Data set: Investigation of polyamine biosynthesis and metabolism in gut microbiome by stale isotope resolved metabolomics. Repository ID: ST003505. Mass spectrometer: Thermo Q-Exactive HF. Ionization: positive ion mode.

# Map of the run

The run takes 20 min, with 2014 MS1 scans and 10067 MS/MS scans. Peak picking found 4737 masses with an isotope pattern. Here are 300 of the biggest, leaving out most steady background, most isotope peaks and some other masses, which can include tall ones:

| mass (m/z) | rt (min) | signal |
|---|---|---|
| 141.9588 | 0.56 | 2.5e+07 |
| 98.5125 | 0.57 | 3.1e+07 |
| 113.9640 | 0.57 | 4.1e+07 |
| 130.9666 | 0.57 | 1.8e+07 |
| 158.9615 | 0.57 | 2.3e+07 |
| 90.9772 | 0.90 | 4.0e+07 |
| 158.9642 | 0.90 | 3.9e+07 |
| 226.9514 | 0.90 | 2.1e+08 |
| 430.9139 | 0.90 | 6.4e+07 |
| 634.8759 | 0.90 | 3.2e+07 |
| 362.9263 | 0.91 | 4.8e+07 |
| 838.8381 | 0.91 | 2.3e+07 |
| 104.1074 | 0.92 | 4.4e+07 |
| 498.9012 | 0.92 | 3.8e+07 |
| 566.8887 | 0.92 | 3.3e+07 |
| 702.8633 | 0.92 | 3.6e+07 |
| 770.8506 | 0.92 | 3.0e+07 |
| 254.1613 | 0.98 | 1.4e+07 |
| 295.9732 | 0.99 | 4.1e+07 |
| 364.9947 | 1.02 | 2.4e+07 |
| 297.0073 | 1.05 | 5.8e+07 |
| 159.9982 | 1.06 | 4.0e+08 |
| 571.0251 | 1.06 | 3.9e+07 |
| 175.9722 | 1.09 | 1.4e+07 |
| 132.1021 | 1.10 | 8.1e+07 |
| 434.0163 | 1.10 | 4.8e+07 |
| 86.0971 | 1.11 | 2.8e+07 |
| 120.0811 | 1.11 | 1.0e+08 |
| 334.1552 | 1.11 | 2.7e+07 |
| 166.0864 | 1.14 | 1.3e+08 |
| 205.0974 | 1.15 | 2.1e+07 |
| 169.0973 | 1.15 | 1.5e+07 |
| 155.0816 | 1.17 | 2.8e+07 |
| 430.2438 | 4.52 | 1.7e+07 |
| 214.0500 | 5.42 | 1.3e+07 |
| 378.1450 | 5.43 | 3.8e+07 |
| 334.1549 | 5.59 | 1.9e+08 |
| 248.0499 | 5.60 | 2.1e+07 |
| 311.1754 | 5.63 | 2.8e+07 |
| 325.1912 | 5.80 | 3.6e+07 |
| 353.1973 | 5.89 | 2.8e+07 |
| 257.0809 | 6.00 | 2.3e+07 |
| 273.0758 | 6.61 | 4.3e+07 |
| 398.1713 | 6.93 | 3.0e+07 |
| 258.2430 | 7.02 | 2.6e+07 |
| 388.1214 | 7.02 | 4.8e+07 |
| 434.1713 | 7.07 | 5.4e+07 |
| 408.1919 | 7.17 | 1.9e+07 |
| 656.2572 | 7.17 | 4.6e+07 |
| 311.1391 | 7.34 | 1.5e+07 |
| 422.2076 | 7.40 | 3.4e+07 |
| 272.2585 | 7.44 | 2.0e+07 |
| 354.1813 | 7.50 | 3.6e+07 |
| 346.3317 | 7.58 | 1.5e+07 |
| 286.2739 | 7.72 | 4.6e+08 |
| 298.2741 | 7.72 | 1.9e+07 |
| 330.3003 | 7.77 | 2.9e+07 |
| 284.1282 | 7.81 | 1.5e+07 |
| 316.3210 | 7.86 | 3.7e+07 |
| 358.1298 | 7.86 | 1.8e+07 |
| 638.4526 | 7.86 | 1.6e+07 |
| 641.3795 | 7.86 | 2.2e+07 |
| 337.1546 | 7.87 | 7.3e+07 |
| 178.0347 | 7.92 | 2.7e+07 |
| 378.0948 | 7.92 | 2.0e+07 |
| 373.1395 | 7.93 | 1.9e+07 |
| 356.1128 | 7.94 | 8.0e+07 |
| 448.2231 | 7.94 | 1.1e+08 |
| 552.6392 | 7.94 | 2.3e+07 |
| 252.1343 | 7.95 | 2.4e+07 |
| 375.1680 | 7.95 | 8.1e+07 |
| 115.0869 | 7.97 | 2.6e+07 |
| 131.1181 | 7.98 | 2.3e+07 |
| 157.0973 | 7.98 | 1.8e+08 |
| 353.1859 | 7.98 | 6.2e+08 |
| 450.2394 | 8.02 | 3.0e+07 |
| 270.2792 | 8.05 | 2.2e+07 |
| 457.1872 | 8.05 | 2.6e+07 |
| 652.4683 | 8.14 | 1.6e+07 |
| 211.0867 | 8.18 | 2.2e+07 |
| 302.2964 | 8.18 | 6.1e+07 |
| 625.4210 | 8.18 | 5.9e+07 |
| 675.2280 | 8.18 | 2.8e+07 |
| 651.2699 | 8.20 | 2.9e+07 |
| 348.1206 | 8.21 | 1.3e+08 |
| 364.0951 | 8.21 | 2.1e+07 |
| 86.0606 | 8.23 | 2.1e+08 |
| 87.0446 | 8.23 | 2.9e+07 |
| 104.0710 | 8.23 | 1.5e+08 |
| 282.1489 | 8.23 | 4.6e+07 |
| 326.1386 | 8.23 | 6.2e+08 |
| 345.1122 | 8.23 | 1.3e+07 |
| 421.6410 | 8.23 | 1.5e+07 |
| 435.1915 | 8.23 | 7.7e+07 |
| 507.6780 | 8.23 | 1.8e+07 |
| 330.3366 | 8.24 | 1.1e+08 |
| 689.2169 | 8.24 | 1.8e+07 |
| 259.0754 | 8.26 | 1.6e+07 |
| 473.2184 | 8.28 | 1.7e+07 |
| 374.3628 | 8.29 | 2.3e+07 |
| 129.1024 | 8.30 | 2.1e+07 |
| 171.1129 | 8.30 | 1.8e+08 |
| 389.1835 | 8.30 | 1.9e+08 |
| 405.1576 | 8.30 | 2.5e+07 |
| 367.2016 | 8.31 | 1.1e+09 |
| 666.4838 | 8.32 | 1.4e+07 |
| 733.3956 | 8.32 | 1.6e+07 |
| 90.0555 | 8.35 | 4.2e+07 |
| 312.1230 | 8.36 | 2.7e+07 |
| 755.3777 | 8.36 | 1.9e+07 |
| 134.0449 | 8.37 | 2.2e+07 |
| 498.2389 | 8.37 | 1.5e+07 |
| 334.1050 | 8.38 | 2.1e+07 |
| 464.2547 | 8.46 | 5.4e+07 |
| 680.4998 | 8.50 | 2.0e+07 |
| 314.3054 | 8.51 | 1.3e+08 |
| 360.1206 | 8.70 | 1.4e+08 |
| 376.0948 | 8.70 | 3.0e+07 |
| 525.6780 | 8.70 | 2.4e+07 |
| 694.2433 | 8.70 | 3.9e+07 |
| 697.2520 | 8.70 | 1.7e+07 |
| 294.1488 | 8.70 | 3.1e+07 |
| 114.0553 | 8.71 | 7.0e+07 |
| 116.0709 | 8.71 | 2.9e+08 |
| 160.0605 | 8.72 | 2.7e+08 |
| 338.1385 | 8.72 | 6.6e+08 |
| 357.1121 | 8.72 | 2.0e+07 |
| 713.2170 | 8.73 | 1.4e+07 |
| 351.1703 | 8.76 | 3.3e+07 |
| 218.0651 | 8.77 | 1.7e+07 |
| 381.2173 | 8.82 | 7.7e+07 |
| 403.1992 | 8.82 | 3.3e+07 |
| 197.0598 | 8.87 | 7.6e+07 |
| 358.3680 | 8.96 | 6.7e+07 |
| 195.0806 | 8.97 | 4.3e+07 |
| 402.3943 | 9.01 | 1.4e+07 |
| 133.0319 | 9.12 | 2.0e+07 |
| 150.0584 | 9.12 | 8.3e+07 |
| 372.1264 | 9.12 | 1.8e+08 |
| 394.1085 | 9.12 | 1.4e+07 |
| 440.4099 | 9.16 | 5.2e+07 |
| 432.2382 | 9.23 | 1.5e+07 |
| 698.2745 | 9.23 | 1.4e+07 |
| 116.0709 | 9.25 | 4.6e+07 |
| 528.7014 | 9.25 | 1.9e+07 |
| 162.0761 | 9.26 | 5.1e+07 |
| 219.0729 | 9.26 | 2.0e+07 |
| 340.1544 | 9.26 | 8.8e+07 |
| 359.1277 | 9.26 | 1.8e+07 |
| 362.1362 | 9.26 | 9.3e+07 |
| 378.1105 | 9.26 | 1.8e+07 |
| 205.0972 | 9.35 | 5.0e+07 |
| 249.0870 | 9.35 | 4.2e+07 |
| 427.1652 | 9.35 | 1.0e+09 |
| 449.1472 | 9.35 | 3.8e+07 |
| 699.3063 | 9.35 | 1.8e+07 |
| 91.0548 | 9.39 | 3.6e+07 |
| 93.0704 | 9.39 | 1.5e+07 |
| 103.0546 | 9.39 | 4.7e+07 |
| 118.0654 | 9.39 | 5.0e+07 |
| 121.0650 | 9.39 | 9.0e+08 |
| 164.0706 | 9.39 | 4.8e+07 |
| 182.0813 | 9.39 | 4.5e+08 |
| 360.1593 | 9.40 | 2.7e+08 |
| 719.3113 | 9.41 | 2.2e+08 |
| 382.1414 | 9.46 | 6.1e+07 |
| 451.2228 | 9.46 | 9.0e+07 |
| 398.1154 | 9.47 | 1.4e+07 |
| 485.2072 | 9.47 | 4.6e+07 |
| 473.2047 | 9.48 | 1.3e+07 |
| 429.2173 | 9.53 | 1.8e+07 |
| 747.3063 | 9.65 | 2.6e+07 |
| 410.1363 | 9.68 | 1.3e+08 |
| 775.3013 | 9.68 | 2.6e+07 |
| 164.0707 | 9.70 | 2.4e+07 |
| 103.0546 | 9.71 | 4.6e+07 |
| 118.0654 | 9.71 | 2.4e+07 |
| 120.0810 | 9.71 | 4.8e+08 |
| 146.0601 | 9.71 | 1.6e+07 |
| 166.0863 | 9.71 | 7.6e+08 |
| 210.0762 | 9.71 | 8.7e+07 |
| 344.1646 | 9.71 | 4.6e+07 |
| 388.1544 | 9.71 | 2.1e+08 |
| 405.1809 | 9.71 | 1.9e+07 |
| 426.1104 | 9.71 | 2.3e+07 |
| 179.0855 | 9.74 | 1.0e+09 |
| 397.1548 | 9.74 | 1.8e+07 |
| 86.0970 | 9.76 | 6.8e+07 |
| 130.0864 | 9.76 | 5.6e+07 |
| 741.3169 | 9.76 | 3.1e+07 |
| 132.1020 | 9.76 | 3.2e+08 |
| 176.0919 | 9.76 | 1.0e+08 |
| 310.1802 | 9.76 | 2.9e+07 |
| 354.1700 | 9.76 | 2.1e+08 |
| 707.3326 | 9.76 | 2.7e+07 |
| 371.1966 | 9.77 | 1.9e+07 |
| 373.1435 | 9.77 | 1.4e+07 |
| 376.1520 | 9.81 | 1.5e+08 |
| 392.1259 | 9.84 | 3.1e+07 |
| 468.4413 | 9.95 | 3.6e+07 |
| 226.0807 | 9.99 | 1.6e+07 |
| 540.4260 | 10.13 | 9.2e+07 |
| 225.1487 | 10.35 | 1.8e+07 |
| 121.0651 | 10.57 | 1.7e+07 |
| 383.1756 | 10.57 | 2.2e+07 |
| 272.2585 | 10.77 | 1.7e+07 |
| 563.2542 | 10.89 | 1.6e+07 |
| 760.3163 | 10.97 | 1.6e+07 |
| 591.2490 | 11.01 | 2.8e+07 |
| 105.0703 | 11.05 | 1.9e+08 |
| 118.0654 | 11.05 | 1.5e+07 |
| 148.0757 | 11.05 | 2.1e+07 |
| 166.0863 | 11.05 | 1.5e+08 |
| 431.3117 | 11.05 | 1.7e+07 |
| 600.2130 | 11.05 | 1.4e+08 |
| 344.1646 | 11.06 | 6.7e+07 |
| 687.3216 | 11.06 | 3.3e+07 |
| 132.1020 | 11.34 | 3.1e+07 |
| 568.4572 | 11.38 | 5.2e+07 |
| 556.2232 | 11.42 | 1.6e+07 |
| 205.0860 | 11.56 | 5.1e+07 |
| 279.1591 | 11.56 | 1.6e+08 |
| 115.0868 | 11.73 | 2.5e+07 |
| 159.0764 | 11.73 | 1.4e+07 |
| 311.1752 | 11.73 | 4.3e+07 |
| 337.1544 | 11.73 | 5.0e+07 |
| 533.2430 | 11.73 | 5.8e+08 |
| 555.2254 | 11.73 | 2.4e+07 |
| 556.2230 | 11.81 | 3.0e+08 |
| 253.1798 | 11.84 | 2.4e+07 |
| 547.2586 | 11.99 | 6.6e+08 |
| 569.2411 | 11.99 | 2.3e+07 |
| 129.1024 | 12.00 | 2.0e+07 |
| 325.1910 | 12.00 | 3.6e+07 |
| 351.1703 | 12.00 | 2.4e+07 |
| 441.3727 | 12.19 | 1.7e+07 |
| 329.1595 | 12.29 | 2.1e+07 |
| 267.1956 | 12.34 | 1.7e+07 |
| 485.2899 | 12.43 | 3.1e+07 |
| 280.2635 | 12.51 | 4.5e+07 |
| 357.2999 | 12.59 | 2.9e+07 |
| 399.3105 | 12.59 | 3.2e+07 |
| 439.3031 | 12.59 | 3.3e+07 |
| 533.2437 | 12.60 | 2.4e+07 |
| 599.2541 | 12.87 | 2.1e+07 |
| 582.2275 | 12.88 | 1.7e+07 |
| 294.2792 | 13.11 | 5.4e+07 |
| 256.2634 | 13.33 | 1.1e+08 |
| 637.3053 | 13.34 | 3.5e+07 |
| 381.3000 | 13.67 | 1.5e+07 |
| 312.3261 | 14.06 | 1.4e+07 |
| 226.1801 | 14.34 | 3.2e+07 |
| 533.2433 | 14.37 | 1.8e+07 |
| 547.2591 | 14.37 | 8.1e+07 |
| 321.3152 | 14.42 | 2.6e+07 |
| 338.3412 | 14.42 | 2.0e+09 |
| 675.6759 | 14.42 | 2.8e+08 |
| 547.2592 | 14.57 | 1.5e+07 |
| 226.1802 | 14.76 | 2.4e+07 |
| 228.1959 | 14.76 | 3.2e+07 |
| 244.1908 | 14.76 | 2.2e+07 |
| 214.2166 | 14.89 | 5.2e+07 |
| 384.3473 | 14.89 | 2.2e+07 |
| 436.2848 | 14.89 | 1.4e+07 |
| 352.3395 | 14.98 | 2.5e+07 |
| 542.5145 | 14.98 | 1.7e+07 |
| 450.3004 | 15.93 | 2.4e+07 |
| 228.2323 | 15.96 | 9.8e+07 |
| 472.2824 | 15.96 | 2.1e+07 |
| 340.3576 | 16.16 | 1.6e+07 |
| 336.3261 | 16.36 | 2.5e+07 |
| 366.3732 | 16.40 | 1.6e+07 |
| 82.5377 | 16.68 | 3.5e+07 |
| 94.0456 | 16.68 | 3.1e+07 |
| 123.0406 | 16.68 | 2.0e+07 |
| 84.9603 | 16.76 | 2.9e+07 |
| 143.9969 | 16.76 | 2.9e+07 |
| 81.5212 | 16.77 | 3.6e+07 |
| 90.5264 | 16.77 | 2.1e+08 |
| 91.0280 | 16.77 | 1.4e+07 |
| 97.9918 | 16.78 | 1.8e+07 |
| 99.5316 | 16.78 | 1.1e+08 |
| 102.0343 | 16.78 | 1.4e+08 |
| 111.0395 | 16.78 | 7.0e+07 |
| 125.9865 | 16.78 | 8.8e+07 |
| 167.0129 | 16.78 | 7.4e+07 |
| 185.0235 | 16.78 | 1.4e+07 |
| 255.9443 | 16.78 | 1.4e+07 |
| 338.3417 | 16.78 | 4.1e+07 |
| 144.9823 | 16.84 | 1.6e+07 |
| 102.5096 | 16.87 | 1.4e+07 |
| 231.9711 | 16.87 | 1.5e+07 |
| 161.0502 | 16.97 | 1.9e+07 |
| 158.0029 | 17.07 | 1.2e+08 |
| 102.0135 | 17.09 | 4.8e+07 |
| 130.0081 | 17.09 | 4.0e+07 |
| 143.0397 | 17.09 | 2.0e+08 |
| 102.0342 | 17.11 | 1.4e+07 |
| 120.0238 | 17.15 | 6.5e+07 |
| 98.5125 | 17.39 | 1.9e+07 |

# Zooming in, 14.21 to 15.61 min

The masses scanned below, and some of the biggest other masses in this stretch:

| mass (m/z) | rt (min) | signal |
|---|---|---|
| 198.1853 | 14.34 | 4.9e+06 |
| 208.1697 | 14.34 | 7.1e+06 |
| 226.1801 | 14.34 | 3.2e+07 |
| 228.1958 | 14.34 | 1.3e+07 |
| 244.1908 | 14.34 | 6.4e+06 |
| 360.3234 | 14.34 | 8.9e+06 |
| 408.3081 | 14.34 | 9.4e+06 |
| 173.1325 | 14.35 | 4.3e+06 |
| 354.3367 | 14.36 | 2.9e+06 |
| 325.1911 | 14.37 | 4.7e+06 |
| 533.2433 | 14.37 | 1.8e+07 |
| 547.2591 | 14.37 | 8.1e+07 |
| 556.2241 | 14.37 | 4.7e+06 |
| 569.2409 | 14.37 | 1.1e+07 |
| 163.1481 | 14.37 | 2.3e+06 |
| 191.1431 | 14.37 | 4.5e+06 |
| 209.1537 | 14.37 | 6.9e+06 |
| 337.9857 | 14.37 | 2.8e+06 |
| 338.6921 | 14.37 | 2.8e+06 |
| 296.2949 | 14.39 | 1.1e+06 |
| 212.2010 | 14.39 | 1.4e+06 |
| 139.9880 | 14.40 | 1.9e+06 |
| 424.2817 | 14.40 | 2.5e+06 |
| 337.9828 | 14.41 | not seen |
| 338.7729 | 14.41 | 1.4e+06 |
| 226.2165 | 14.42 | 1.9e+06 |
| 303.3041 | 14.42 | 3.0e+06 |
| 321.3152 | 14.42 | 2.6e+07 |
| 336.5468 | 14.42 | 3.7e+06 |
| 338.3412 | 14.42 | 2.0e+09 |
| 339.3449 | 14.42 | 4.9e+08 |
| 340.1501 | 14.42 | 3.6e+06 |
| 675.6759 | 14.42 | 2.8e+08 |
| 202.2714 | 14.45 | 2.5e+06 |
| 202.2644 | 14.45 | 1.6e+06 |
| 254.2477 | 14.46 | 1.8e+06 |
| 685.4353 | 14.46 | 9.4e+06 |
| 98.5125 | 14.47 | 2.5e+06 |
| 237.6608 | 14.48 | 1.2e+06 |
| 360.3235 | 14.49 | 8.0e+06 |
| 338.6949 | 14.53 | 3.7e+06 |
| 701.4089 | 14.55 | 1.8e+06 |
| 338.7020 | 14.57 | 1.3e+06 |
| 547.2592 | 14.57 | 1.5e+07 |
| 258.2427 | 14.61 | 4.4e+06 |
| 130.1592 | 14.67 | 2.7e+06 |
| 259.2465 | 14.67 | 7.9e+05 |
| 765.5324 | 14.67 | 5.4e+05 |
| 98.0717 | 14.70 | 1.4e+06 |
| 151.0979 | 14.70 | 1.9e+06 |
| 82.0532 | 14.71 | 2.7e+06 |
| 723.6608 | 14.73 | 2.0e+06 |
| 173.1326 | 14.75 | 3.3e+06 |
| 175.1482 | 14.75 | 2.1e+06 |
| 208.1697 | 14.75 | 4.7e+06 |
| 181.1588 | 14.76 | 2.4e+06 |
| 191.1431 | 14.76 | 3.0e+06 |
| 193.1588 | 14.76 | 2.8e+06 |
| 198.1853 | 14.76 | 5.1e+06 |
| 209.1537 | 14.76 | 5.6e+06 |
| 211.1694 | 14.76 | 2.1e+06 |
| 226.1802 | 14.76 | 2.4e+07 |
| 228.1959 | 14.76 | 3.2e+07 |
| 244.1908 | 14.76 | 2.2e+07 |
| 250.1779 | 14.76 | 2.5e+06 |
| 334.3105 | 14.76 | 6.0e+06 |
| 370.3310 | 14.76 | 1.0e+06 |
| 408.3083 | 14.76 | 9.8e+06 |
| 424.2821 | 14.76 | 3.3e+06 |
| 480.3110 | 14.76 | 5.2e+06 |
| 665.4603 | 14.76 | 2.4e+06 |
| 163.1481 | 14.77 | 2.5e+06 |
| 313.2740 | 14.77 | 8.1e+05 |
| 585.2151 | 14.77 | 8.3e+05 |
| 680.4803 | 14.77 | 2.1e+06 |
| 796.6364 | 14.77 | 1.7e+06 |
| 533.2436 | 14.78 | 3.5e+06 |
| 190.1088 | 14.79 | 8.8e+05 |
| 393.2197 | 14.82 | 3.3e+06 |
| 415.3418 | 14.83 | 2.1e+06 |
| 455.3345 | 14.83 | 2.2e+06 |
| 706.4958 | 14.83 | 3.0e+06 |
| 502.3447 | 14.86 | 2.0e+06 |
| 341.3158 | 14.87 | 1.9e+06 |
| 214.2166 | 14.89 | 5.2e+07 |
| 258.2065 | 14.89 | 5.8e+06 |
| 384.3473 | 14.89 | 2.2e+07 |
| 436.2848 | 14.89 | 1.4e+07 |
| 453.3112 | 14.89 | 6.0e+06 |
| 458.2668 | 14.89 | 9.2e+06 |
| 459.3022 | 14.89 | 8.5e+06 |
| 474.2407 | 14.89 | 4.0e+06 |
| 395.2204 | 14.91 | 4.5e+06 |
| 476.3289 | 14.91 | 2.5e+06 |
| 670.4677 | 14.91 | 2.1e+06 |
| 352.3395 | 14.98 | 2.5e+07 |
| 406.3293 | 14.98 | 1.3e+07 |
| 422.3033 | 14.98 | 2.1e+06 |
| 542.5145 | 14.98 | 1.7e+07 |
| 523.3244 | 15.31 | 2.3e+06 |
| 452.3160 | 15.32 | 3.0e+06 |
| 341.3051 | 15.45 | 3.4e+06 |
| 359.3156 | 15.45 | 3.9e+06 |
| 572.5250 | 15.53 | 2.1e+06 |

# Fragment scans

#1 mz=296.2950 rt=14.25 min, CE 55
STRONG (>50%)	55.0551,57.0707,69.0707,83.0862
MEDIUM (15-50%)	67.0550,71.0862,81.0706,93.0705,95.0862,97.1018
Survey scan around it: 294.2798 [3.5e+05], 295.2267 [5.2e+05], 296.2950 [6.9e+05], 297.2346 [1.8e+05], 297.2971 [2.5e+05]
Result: The ion is C19H38NO+. Estimated probability 1.00. Likely class: Fatty Acyls.
Peak assignments:
- 55.0551 = C4H7+
- 57.0707 = C4H9+
- 67.0550 = C5H7+
- 69.0707 = C5H9+
- 71.0862 = C5H11+
- 81.0706 = C6H9+
- 83.0862 = C6H11+
- 93.0705 = C7H9+
- 95.0862 = C7H11+
- 97.1018 = C7H13+ (C12H25NO lost)

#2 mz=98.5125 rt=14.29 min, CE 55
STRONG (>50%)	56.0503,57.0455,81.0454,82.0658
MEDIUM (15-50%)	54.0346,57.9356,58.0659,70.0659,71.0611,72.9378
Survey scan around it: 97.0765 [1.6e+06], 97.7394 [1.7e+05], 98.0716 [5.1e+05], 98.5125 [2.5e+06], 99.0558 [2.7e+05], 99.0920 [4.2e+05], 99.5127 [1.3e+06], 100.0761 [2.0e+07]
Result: No formula scored well. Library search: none.

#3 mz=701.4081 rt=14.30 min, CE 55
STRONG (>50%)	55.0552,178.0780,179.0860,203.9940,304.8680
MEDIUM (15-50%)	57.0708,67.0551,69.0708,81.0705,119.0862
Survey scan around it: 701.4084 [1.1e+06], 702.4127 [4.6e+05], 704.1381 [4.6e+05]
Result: Ion formula probably C42H63KO4P+. This ion alone may not settle the call. Estimated probability 0.58.
Peak assignments:
- 55.0552 = C4H7+
- 57.0708 = C4H9+
- 67.0551 = C5H7+
- 69.0708 = C5H9+
- 81.0705 = C6H9+
- 119.0862 = C9H11+
- 178.0780 = C14H10+•
- 179.0860 = C14H11+

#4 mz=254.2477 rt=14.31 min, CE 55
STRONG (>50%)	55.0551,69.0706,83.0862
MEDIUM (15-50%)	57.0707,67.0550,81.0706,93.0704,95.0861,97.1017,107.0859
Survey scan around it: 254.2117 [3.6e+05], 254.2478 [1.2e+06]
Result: A weak lead: FA 16:1 amide, C16H31NO, [M+H]+. Estimated probability 0.67.
Peak assignments:
- 55.0551 = C4H7+ (C12H25NO lost)
- 57.0707 = C4H9+ (C12H23NO lost)
- 67.0550 = C5H7+ (C11H25NO lost)
- 69.0706 = C5H9+ (C11H23NO lost)
- 81.0706 = C6H9+ (C10H23NO lost)
- 83.0862 = C6H11+ (C10H21NO lost)
- 93.0704 = C7H9+
- 95.0861 = C7H11+ (C9H21NO lost)
- 97.1017 = C7H13+ (C9H19NO lost)
- 107.0859 = C8H11+

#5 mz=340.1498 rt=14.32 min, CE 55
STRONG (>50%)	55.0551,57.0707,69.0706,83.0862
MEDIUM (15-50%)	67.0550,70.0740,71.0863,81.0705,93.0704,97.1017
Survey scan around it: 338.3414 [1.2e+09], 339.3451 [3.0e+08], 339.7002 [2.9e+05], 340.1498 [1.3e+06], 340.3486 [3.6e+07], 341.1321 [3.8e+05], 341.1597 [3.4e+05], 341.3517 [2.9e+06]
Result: Ion formula probably C15H22N3O6+. The call may need more than this one scan. Estimated probability 0.60. The spectrum may be mixed.
Peak assignments:
- 55.0551 = C4H7+
- 57.0707 = C4H9+
- 67.0550 = C5H7+
- 69.0706 = C5H9+
- 71.0863 = C5H11+
- 81.0705 = C6H9+
- 83.0862 = C6H11+
- 93.0704 = C7H9+
- 97.1017 = C7H13+

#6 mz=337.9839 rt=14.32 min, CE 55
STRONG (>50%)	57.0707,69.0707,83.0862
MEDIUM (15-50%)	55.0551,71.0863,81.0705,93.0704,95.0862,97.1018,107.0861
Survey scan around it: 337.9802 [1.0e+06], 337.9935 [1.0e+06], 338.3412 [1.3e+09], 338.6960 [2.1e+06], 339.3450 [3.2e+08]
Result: By mass alone: 107.0861 C8H11+, 97.1018 C7H13+, 95.0862 C7H11+, 93.0704 C7H9+, 83.0862 C6H11+, 81.0705 C6H9+, 71.0863 C5H11+, 69.0707 C5H9+, 57.0707 C4H9+. No formula scored well. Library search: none.

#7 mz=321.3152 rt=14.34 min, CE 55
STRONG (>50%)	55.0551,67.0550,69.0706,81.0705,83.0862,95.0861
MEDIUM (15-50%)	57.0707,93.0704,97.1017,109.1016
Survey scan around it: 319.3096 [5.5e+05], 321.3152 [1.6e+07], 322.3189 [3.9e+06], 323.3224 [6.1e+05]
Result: C22H41O+; most likely C22H42O2 as [M+H-H2O]+. No structure assigned. Estimated probability 0.85. Likely class: Fatty Acyls.
Peak assignments:
- 55.0551 = C4H7+
- 57.0707 = C4H9+
- 67.0550 = C5H7+
- 69.0706 = C5H9+
- 81.0705 = C6H9+
- 83.0862 = C6H11+
- 93.0704 = C7H9+
- 95.0861 = C7H11+
- 97.1017 = C7H13+
- 109.1016 = C8H13+

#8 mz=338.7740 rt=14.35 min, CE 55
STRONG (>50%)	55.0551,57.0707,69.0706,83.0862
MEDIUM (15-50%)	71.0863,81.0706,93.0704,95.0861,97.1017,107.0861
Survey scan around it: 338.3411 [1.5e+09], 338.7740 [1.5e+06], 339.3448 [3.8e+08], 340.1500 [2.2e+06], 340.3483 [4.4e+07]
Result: By mass alone: 107.0861 C8H11+, 97.1017 C7H13+, 95.0861 C7H11+, 93.0704 C7H9+, 83.0862 C6H11+, 81.0706 C6H9+, 71.0863 C5H11+, 69.0706 C5H9+. No formula scored well. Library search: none. The spectrum may be mixed.

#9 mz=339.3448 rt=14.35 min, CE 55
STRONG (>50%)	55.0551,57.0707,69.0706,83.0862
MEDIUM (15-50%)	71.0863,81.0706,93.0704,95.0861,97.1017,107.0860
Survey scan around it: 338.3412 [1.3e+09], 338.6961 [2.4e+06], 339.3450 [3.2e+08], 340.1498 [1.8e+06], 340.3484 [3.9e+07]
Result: Lipid FA 22:1 amide (C22H43NO, [M+H]+); chains and positions are not fixed. The selected precursor is its M+1 isotope peak. Estimated probability 0.91.

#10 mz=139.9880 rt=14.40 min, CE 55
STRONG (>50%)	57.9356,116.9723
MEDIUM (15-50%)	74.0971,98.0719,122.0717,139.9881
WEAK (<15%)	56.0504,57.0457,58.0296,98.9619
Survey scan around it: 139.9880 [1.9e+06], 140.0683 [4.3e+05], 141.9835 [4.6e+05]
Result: Likely nickel adduct ion: NiC4H6N2+. Estimated probability 0.60.

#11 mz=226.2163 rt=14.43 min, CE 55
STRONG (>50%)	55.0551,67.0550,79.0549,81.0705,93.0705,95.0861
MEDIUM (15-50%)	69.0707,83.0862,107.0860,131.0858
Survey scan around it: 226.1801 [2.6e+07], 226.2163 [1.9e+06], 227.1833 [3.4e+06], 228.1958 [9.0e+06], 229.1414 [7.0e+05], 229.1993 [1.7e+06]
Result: The ion is C14H28NO+. Estimated probability 0.99.
Peak assignments:
- 55.0551 = C4H7+ (C10H21NO lost)
- 67.0550 = C5H7+ (C9H21NO lost)
- 69.0707 = C5H9+ (C9H19NO lost)
- 79.0549 = C6H7+
- 81.0705 = C6H9+ (C8H19NO lost)
- 83.0862 = C6H11+ (C8H17NO lost)
- 93.0705 = C7H9+
- 95.0861 = C7H11+ (C7H17NO lost)
- 107.0860 = C8H11+

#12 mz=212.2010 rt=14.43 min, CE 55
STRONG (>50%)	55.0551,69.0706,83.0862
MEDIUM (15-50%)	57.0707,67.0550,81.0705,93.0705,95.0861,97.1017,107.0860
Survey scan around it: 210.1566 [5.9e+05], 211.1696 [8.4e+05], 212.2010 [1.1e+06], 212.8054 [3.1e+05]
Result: The ion is C13H26NO+. Estimated probability 1.00.
Peak assignments:
- 55.0551 = C4H7+ (C9H19NO lost)
- 57.0707 = C4H9+ (C9H17NO lost)
- 67.0550 = C5H7+ (C8H19NO lost)
- 69.0706 = C5H9+ (C8H17NO lost)
- 81.0705 = C6H9+ (C7H17NO lost)
- 83.0862 = C6H11+ (C7H15NO lost)
- 93.0705 = C7H9+
- 95.0861 = C7H11+ (C6H15NO lost)
- 97.1017 = C7H13+ (C6H13NO lost)
- 107.0860 = C8H11+

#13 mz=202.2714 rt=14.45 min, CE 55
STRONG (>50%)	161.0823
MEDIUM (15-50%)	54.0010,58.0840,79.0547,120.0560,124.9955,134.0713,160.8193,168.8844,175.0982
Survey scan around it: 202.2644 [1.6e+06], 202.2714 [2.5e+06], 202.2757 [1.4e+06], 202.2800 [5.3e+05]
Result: No formula scored well. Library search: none. The spectrum may be mixed.

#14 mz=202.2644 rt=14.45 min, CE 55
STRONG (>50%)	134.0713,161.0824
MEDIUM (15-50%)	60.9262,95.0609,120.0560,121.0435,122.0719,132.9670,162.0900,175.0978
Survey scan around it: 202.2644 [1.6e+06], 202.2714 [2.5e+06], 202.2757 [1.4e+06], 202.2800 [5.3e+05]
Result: No formula scored well. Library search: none. The spectrum may be mixed.

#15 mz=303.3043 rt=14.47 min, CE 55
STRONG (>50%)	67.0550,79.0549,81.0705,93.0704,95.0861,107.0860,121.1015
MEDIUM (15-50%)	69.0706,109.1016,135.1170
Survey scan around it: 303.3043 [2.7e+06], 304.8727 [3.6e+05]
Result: Appears at about the same time as scan 7, and the two masses fit one molecule, C22H42O2, as [M+H-H2O]+ there and [M+H-2H2O]+ here. The ion is then C22H39+.
Ranked candidates for C22H40O [M+H-H2O]+:
- 0.05 2-ethyl-3-[(2Z,5Z)-octadeca-2,5-dienyl]oxirane, CCCCCCCCCCCCC=CCC=CCC1OC1CC
- 0.03 CCC=CCC=CCC=CC(O)CCCCCCCCCCC (in silico)
- 0.03 2-dodecyl-3-[(2Z,5Z)-octa-2,5-dienyl]oxirane, CCC=CCC=CCC1OC1CCCCCCCCCCCC
- 0.89 something else
Peak assignments:
- 67.0550 = C5H7+
- 69.0706 = C5H9+
- 79.0549 = C6H7+
- 81.0705 = C6H9+
- 93.0704 = C7H9+
- 95.0861 = C7H11+
- 107.0860 = C8H11+ (C14H28 lost)
- 109.1016 = C8H13+ (C14H26 lost)
- 121.1015 = C9H13+ (C13H26 lost)
- 135.1170 = C10H15+ (C12H24 lost)

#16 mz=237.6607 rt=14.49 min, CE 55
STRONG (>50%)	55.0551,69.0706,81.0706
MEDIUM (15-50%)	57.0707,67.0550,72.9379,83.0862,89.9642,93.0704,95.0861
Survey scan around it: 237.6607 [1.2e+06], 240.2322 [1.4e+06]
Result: No formula scored well. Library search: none.

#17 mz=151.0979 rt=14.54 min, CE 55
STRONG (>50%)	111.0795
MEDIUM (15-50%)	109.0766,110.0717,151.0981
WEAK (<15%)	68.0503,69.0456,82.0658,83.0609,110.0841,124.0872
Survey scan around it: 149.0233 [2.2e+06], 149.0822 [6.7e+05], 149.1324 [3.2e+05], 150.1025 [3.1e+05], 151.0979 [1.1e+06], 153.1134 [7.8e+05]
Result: The ion is C7H11N4+. Estimated probability 0.99.
Peak assignments:
- 68.0503 = C4H6N+ (C3H5N3 lost)
- 69.0456 = C3H5N2+ (C4H6N2 lost)
- 82.0658 = C5H8N+ (C2H3N3 lost)
- 83.0609 = C4H7N2+ (C3H4N2 lost)
- 109.0766 = C6H9N2+ (CH2N2 lost)
- 110.0717 = C5H8N3+ (C2H3N lost)
- 124.0872 = C6H10N3+ (HCN lost)
- 151.0981 = precursor

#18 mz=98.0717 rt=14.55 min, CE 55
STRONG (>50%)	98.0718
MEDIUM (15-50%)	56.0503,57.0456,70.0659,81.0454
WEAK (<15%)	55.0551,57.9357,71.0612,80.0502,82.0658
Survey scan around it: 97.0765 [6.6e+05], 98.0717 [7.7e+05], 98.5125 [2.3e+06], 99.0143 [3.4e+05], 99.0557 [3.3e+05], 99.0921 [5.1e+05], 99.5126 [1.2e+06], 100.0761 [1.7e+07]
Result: Ion formula probably C4H8N3+. Estimated probability 0.54. The spectrum may be mixed.
Peak assignments:
- 56.0503 = C3H6N+ (CH2N2 lost)
- 57.0456 = C2H5N2+ (C2H3N lost)
- 71.0612 = C3H7N2+ (HCN lost)
- 81.0454 = C4H5N2+ (NH3 lost)
- 98.0718 = precursor

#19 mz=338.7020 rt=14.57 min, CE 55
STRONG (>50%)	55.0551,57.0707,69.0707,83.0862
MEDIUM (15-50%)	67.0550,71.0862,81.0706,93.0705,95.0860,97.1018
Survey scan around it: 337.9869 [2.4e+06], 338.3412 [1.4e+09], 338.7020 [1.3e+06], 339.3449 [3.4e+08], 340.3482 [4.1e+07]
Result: By mass alone: 97.1018 C7H13+, 95.0860 C7H11+, 93.0705 C7H9+, 83.0862 C6H11+, 81.0706 C6H9+, 71.0862 C5H11+, 69.0707 C5H9+, 67.0550 C5H7+. No formula scored well. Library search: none. The spectrum may be mixed.

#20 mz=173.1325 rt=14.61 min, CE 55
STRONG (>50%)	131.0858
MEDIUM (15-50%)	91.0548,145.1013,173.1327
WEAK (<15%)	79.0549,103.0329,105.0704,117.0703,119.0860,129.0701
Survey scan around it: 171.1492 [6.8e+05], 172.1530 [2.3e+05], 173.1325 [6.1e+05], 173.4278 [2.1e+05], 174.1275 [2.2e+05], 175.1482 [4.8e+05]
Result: The ion is C13H17+. Estimated probability 0.99.
Peak assignments:
- 79.0549 = C6H7+ (C7H10 lost)
- 91.0548 = C7H7+ (C6H10 lost)
- 105.0704 = C8H9+ (C5H8 lost)
- 117.0703 = C9H9+ (C4H8 lost)
- 119.0860 = C9H11+ (C4H6 lost)
- 129.0701 = C10H9+ (C3H8 lost)
- 131.0858 = C10H11+ (C3H6 lost)
- 145.1013 = C11H13+ (C2H4 lost)
- 173.1327 = precursor

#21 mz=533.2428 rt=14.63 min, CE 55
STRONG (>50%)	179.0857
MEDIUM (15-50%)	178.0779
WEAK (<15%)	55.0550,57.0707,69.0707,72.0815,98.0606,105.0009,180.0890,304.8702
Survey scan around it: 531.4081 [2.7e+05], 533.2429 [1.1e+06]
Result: The ion is C34H33N2O4+. Estimated probability 0.93.
Peak assignments:
- 72.0815 = C4H10N+
- 98.0606 = C5H8NO+
- 178.0779 = C14H10+•
- 179.0857 = C14H11+

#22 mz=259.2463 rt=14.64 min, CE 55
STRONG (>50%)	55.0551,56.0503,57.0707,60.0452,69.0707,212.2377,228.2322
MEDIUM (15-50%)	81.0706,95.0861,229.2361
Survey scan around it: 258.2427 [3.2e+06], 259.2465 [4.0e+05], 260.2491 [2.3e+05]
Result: The ion is C15H32NO2+. The selected precursor is its M+1 isotope peak. Estimated probability 0.95.

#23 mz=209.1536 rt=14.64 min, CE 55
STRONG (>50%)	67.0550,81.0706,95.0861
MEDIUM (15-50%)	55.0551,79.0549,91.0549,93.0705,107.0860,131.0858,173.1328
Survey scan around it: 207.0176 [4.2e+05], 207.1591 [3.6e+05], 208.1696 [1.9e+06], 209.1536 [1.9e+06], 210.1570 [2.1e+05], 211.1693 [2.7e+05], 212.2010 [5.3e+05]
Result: The ion is C13H21O2+. Estimated probability 1.00.
Peak assignments:
- 55.0551 = C4H7+ (C9H14O2 lost)
- 67.0550 = C5H7+ (C8H14O2 lost)
- 79.0549 = C6H7+ (C7H14O2 lost)
- 81.0706 = C6H9+ (C7H12O2 lost)
- 91.0549 = C7H7+ (C6H14O2 lost)
- 93.0705 = C7H9+ (C6H12O2 lost)
- 95.0861 = C7H11+ (C6H10O2 lost)
- 107.0860 = C8H11+ (C5H10O2 lost)
- 131.0858 = C10H11+
- 173.1328 = C13H17+ (2 H2O lost)

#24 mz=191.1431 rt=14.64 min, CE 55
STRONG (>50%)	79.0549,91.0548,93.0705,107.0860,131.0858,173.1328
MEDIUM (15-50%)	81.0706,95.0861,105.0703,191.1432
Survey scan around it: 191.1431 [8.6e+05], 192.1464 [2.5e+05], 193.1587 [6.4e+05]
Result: Comes out with scan 23, and together they fit one molecule, C13H20O2, as [M+H]+ there and [M+H-H2O]+ here. That would make the ion C13H19O+.
Peak assignments:
- 79.0549 = C6H7+ (C7H12O lost)
- 81.0706 = C6H9+ (C7H10O lost)
- 91.0548 = C7H7+ (C6H12O lost)
- 93.0705 = C7H9+ (C6H10O lost)
- 95.0861 = C7H11+ (C6H8O lost)
- 105.0703 = C8H9+ (C5H10O lost)
- 107.0860 = C8H11+ (C5H8O lost)
- 131.0858 = C10H11+ (C3H8O lost)
- 173.1328 = C13H17+ (H2O lost)
- 191.1432 = precursor

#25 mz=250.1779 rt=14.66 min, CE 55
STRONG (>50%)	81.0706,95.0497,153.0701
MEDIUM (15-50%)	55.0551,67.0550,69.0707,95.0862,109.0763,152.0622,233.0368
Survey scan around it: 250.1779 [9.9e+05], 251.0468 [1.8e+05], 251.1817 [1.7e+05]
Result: The ion is C13H25NNaO2+. This ion alone may not settle the call. Estimated probability 0.96.
Peak assignments:
- 55.0551 = C4H7+ (C9H18NNaO2 lost)
- 67.0550 = C5H7+ (C8H18NNaO2 lost)
- 69.0707 = C5H9+ (C8H16NNaO2 lost)
- 81.0706 = C6H9+ (C7H16NNaO2 lost)
- 95.0497 = C6H7O+
- 95.0862 = C7H11+ (C6H14NNaO2 lost)

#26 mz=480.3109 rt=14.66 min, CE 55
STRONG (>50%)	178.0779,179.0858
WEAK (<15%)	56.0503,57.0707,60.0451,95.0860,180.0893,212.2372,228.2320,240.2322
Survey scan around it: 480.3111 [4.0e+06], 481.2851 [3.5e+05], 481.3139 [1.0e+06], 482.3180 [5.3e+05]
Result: The ion is C30H42NO4+. Estimated probability 0.94.
Peak assignments:
- 178.0779 = C14H10+•
- 179.0858 = C14H11+

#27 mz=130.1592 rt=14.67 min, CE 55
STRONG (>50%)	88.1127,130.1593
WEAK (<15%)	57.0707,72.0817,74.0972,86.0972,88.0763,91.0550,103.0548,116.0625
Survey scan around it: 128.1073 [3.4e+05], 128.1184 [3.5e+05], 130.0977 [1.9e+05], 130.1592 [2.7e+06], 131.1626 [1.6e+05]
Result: The ion is C8H20N+. Estimated probability 1.00. Likely class: Organonitrogen compounds.
Peak assignments:
- 57.0707 = C4H9+ (C4H11N lost)
- 72.0817 = C4H10N+ (C4H10 lost)
- 88.1127 = C5H14N+ (C3H6 lost)
- 130.1593 = precursor

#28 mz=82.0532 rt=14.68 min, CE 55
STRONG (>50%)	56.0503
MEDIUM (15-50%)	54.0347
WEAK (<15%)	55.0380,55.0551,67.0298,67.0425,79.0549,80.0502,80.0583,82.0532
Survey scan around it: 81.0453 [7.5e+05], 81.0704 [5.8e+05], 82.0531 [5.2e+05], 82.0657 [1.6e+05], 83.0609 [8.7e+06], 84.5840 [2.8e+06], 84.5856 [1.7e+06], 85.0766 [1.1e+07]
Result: No formula scored well. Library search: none.

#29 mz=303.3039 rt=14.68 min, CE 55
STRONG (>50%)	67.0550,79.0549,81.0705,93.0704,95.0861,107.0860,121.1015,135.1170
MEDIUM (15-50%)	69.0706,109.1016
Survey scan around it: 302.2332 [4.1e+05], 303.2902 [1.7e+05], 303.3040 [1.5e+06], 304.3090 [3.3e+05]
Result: This mass peaks at the same time as that of scan 7, and the two masses fit one molecule, C22H42O2, as [M+H-H2O]+ there and [M+H-2H2O]+ here. The ion is then C22H39+.
Ranked candidates for C22H40O [M+H-H2O]+:
- 0.05 2-ethyl-3-[(2Z,5Z)-octadeca-2,5-dienyl]oxirane, CCCCCCCCCCCCC=CCC=CCC1OC1CC
- 0.03 CCC=CCC=CCC=CC(O)CCCCCCCCCCC (in silico)
- 0.03 2-dodecyl-3-[(2Z,5Z)-octa-2,5-dienyl]oxirane, CCC=CCC=CCC1OC1CCCCCCCCCCCC
- 0.89 something else
Peak assignments:
- 67.0550 = C5H7+
- 69.0706 = C5H9+
- 79.0549 = C6H7+
- 81.0705 = C6H9+
- 93.0704 = C7H9+
- 95.0861 = C7H11+
- 107.0860 = C8H11+ (C14H28 lost)
- 109.1016 = C8H13+ (C14H26 lost)
- 121.1015 = C9H13+ (C13H26 lost)
- 135.1170 = C10H15+ (C12H24 lost)

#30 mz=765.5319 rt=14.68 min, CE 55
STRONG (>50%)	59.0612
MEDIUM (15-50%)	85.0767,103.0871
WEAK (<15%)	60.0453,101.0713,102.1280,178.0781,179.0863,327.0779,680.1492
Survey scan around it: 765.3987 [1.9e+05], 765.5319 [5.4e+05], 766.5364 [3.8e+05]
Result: By mass alone: 103.0871 C4H11N2O+, 102.1280 C6H16N+, 101.0713 C4H9N2O+, 85.0767 C4H9N2+, 59.0612 C2H7N2+. No formula scored well. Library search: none.

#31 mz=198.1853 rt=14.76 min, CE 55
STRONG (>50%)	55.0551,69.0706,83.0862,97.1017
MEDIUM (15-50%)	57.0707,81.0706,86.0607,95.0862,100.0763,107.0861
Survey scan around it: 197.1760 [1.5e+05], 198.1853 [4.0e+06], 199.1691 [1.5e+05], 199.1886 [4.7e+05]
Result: Azacyclotridecan-2-one, C12H23NO, [M+H]+, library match (level 2). SMILES C1CCCCCCNC(=O)CCCC1 Could also be N-Octyl-2-pyrrolidone (CCCCCCCCN1CCCC1=O).
Peak assignments:
- 55.0551 = C4H7+ (C8H17NO lost)
- 57.0707 = C4H9+ (C8H15NO lost)
- 69.0706 = C5H9+ (C7H15NO lost)
- 81.0706 = C6H9+ (C6H15NO lost)
- 83.0862 = C6H11+ (C6H13NO lost)
- 86.0607 = C4H8NO+ (C8H16 lost)
- 95.0862 = C7H11+ (C5H13NO lost)
- 97.1017 = C7H13+ (C5H11NO lost)
- 100.0763 = C5H10NO+ (C7H14 lost)
- 107.0861 = C8H11+

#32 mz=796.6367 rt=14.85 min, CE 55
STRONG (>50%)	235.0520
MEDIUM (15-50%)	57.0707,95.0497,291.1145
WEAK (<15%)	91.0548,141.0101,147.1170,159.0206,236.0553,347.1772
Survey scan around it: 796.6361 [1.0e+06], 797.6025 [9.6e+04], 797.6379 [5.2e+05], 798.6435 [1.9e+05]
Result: By mass alone: 95.0497 C6H7O+, 57.0707 C4H9+. No formula scored well. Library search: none.

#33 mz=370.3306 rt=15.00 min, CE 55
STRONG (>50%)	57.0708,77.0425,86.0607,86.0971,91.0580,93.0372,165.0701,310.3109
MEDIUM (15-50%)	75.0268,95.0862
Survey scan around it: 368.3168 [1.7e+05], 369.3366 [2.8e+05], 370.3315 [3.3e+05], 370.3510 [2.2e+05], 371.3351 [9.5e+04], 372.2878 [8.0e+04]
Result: Ion formula probably C22H44NO3+. This scan alone may not settle the call.

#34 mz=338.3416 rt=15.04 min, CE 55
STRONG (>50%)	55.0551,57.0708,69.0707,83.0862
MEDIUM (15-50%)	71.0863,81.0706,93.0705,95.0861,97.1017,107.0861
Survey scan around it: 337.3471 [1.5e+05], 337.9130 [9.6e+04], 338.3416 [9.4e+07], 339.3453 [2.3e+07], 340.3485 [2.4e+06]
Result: [M+H]+ of FA 22:1 amide, C22H43NO; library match, given at the level the spectrum supports. Double-bond position and branching are not determined. Compound class: fatty acid amide.
Peak assignments:
- 55.0551 = C4H7+
- 57.0708 = C4H9+
- 69.0707 = C5H9+
- 71.0863 = C5H11+
- 81.0706 = C6H9+
- 83.0862 = C6H11+
- 93.0705 = C7H9+
- 95.0861 = C7H11+
- 97.1017 = C7H13+
- 107.0861 = C8H11+

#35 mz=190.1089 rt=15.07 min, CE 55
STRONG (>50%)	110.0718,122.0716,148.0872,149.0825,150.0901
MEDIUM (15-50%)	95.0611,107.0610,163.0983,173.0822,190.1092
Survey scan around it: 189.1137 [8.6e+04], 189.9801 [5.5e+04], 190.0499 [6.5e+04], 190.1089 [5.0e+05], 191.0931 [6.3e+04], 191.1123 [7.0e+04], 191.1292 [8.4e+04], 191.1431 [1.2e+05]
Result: The ion is C9H12N5+. Estimated probability 0.97.
Peak assignments:
- 95.0611 = C5H7N2+ (C4H5N3 lost)
- 107.0610 = C6H7N2+ (C3H5N3 lost)
- 110.0718 = C5H8N3+ (C4H4N2 lost)
- 122.0716 = C6H8N3+ (C3H4N2 lost)
- 148.0872 = C8H10N3+ (CH2N2 lost)
- 149.0825 = C7H9N4+ (C2H3N lost)
- 150.0901 = C7H10N4+•
- 163.0983 = C8H11N4+ (HCN lost)
- 173.0822 = C9H9N4+ (NH3 lost)
- 190.1092 = precursor

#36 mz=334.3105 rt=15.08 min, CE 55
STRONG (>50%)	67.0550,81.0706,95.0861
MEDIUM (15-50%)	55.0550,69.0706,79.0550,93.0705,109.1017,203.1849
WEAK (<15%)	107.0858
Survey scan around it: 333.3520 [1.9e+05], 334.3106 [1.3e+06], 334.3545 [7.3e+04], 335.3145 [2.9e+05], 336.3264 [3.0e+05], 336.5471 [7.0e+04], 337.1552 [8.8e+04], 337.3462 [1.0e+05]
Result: The ion is C22H40NO+. Estimated probability 1.00.
Peak assignments:
- 55.0550 = C4H7+
- 67.0550 = C5H7+
- 69.0706 = C5H9+
- 79.0550 = C6H7+
- 81.0706 = C6H9+
- 93.0705 = C7H9+
- 95.0861 = C7H11+
- 107.0858 = C8H11+
- 109.1017 = C8H13+

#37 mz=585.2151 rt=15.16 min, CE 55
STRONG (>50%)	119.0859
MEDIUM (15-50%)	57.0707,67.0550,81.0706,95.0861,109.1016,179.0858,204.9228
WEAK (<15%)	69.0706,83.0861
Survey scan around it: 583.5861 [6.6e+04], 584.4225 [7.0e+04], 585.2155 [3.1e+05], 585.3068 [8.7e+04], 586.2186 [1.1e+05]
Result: C35H34KN2O4+; most likely C35H34N2O4 as [M+K]+. No structure assigned. This ion alone may not settle the call. Estimated probability 0.80.
Peak assignments:
- 57.0707 = C4H9+
- 67.0550 = C5H7+
- 69.0706 = C5H9+
- 81.0706 = C6H9+
- 83.0861 = C6H11+
- 95.0861 = C7H11+
- 109.1016 = C8H13+
- 119.0859 = C9H11+
- 179.0858 = C14H11+

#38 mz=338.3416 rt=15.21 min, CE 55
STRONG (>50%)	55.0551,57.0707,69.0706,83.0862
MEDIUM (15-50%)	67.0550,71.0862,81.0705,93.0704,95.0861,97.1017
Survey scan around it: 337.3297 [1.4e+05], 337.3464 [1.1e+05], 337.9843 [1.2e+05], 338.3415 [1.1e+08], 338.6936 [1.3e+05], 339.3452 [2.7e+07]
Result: Lipid FA 22:1 amide (C22H43NO, [M+H]+), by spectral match. Compound class: fatty acid amide.
Peak assignments:
- 55.0551 = C4H7+
- 57.0707 = C4H9+
- 67.0550 = C5H7+
- 69.0706 = C5H9+
- 71.0862 = C5H11+
- 81.0705 = C6H9+
- 83.0862 = C6H11+
- 93.0704 = C7H9+
- 95.0861 = C7H11+
- 97.1017 = C7H13+

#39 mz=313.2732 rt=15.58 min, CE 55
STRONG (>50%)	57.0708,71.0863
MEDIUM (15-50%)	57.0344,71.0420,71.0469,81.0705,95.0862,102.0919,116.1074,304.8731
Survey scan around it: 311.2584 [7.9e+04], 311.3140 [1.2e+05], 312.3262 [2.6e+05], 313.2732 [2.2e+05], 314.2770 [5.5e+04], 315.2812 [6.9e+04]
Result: The ion is C19H37O3+. Estimated probability 0.94.
Peak assignments:
- 57.0344 = C3H5O+
- 57.0708 = C4H9+
- 71.0863 = C5H11+
- 81.0705 = C6H9+
- 95.0862 = C7H11+

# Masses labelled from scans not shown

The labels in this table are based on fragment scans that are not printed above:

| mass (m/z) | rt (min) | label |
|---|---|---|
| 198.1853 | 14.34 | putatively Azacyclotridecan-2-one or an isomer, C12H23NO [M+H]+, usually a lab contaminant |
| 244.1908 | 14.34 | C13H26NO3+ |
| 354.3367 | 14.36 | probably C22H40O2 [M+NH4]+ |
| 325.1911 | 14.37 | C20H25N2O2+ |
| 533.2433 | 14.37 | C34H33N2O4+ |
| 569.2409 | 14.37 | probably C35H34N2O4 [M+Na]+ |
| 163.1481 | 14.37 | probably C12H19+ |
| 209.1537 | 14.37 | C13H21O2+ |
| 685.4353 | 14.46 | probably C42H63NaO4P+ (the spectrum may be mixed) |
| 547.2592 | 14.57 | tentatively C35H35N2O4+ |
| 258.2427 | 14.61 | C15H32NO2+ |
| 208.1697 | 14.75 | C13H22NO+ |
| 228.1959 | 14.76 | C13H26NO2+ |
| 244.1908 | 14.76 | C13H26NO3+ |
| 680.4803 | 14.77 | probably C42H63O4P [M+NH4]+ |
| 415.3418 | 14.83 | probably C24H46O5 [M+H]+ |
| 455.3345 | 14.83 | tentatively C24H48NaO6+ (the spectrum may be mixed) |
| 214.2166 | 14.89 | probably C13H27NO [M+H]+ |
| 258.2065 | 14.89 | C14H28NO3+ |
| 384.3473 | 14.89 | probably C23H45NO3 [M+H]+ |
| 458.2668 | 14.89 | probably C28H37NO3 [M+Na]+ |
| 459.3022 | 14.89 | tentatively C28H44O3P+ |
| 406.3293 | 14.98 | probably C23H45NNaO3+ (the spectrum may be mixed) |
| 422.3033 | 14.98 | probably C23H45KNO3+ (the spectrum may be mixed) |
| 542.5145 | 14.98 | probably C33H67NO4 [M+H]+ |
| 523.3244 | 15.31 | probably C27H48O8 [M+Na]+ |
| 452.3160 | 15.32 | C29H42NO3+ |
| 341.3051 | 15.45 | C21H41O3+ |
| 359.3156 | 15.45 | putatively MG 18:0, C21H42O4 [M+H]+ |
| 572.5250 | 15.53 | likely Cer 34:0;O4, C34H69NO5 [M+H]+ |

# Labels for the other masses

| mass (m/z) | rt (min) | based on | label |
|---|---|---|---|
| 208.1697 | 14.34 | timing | probably [M+H-2H2O]+ of the molecule that gives 244.1908 (C13H25NO3) |
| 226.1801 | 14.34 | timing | probably [M+NH4]+ of the molecule that gives 209.1537 (C13H20O2) |
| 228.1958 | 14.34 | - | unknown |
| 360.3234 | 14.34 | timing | probably [M+Na]+ of the molecule that gives 338.3412 (putatively FA 22:1 amide), usually a lab contaminant |
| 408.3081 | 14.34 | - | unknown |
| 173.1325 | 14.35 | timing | probably [M+H-2H2O]+ of the molecule that gives 209.1537 (C13H20O2) |
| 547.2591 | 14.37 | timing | probably [M+H]+ of the molecule that gives 569.2409 (C35H34N2O4) |
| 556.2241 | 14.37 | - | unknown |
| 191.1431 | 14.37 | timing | probably [M+H-H2O]+ of the molecule that gives 209.1537 (C13H20O2) |
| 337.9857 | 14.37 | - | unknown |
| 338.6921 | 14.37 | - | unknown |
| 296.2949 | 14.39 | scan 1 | C19H38NO+ |
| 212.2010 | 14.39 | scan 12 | C13H26NO+ |
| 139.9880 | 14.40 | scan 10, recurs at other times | probably a nickel adduct ion (perhaps background, or a peak's tail) |
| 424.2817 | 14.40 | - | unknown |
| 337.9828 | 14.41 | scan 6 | unknown |
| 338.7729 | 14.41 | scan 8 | unknown |
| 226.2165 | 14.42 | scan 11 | C14H28NO+ |
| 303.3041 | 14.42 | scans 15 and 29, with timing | probably [M+H-2H2O]+ of the molecule that gives 321.3152 (C22H42O2) |
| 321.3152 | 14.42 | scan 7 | probably C22H42O2 [M+H-H2O]+ |
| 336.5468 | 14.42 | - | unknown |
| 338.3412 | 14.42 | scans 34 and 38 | putatively FA 22:1 amide, C22H43NO [M+H]+, usually a lab contaminant |
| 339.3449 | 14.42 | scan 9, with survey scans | probably an isotope peak of 338.3412 |
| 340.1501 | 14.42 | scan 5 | tentatively C15H22N3O6+ (the spectrum may be mixed) |
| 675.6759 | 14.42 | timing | probably [2M+H]+ of the molecule that gives 338.3412 (putatively FA 22:1 amide), usually a lab contaminant |
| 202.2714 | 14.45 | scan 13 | unknown |
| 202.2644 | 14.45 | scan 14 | unknown |
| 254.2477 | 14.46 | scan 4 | tentatively FA 16:1 amide, C16H31NO [M+H]+, usually a lab contaminant |
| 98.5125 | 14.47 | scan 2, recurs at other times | unknown (perhaps background, or a peak's tail) |
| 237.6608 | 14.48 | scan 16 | unknown |
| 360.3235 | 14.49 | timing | probably [M+Na]+ of the molecule that gives 338.3412 (putatively FA 22:1 amide), usually a lab contaminant |
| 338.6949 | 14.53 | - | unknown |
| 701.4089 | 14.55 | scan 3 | tentatively C42H63KO4P+ |
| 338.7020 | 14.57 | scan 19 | unknown |
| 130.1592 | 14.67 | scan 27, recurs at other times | C8H20N+ (perhaps background, or a peak's tail) |
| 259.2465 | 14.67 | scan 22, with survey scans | probably an isotope peak of 258.2427 |
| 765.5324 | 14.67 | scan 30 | unknown |
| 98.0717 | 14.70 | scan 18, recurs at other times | tentatively C4H8N3+ (the spectrum may be mixed) (perhaps background, or a peak's tail) |
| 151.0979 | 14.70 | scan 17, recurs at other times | C7H11N4+ (perhaps background, or a peak's tail) |
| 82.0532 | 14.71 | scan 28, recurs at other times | unknown (perhaps background, or a peak's tail) |
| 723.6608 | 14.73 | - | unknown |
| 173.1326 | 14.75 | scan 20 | C13H17+ |
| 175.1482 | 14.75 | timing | probably [M+H-2H2O]+ of the molecule that gives 228.1959 (C13H22O2) |
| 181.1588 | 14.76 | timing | probably [M+H-NH3]+ of the molecule that gives 198.1853 (putatively Azacyclotridecan-2-one or an isomer), usually a lab contaminant |
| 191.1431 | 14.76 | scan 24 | C13H19O+ |
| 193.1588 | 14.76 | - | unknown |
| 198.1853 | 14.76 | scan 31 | putatively Azacyclotridecan-2-one or an isomer, C12H23NO [M+H]+, usually a lab contaminant |
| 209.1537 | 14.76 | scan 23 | C13H21O2+ |
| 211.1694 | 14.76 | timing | probably [M+H]+ of the molecule that gives 228.1959 (C13H22O2) |
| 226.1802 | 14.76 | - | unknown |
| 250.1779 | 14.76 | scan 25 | probably C13H25NNaO2+ |
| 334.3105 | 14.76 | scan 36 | C22H40NO+ |
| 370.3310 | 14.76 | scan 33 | tentatively C22H44NO3+ |
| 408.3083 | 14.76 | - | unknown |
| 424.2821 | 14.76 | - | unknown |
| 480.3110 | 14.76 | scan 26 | C30H42NO4+ |
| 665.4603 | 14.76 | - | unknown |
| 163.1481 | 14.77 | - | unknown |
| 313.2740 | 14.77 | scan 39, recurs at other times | C19H37O3+ (perhaps background, or a peak's tail) |
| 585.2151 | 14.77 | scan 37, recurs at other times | probably C35H34N2O4 [M+K]+ (perhaps background, or a peak's tail) |
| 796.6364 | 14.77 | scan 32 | unknown |
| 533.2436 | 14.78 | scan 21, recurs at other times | C34H33N2O4+ (perhaps background, or a peak's tail) |
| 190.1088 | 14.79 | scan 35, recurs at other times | C9H12N5+ (perhaps background, or a peak's tail) |
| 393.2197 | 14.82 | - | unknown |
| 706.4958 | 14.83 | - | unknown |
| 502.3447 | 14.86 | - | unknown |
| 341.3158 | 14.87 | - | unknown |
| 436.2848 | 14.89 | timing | probably [M+H]+ of the molecule that gives 458.2668 (C28H37NO3) |
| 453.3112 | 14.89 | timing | probably [M+NH4]+ of the molecule that gives 458.2668 (C28H37NO3) |
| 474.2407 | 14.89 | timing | probably [M+K]+ of the molecule that gives 458.2668 (C28H37NO3) |
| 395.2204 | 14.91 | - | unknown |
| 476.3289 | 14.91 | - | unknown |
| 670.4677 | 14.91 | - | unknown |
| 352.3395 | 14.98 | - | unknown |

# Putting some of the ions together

- At 14.34 min, 2 masses probably come from one molecule, C13H25NO3: 244.1908 [M+H]+ and 208.1697 [M+H-2H2O]+.
- At 14.37 min, 2 masses probably come from one molecule, C35H34N2O4: 569.2409 [M+Na]+ and 547.2591 [M+H]+.
- At 14.37 min, 4 masses probably come from one molecule, C13H20O2: 209.1537 [M+H]+, 226.1801 [M+NH4]+, 191.1431 [M+H-H2O]+ and 173.1325 [M+H-2H2O]+.
- At 14.42 min, 4 masses probably come from one molecule, putatively FA 22:1 amide (C22H43NO), usually a lab contaminant: 338.3412 [M+H]+, 360.3234 [M+Na]+, 360.3235 [M+Na]+ and 675.6759 [2M+H]+.
- At 14.42 min, 2 masses probably come from one molecule, C22H42O2: 321.3152 [M+H-H2O]+ and 303.3041 [M+H-2H2O]+.
- At 14.76 min, 2 masses probably come from one molecule, putatively Azacyclotridecan-2-one or an isomer (C12H23NO), usually a lab contaminant: 198.1853 [M+H]+ and 181.1588 [M+H-NH3]+.
- At 14.76 min, 3 masses probably come from one molecule, C13H22O2: 228.1959 [M+NH4]+, 211.1694 [M+H]+ and 175.1482 [M+H-2H2O]+.
- At 14.89 min, 4 masses probably come from one molecule, C28H37NO3: 458.2668 [M+Na]+, 436.2848 [M+H]+, 453.3112 [M+NH4]+ and 474.2407 [M+K]+.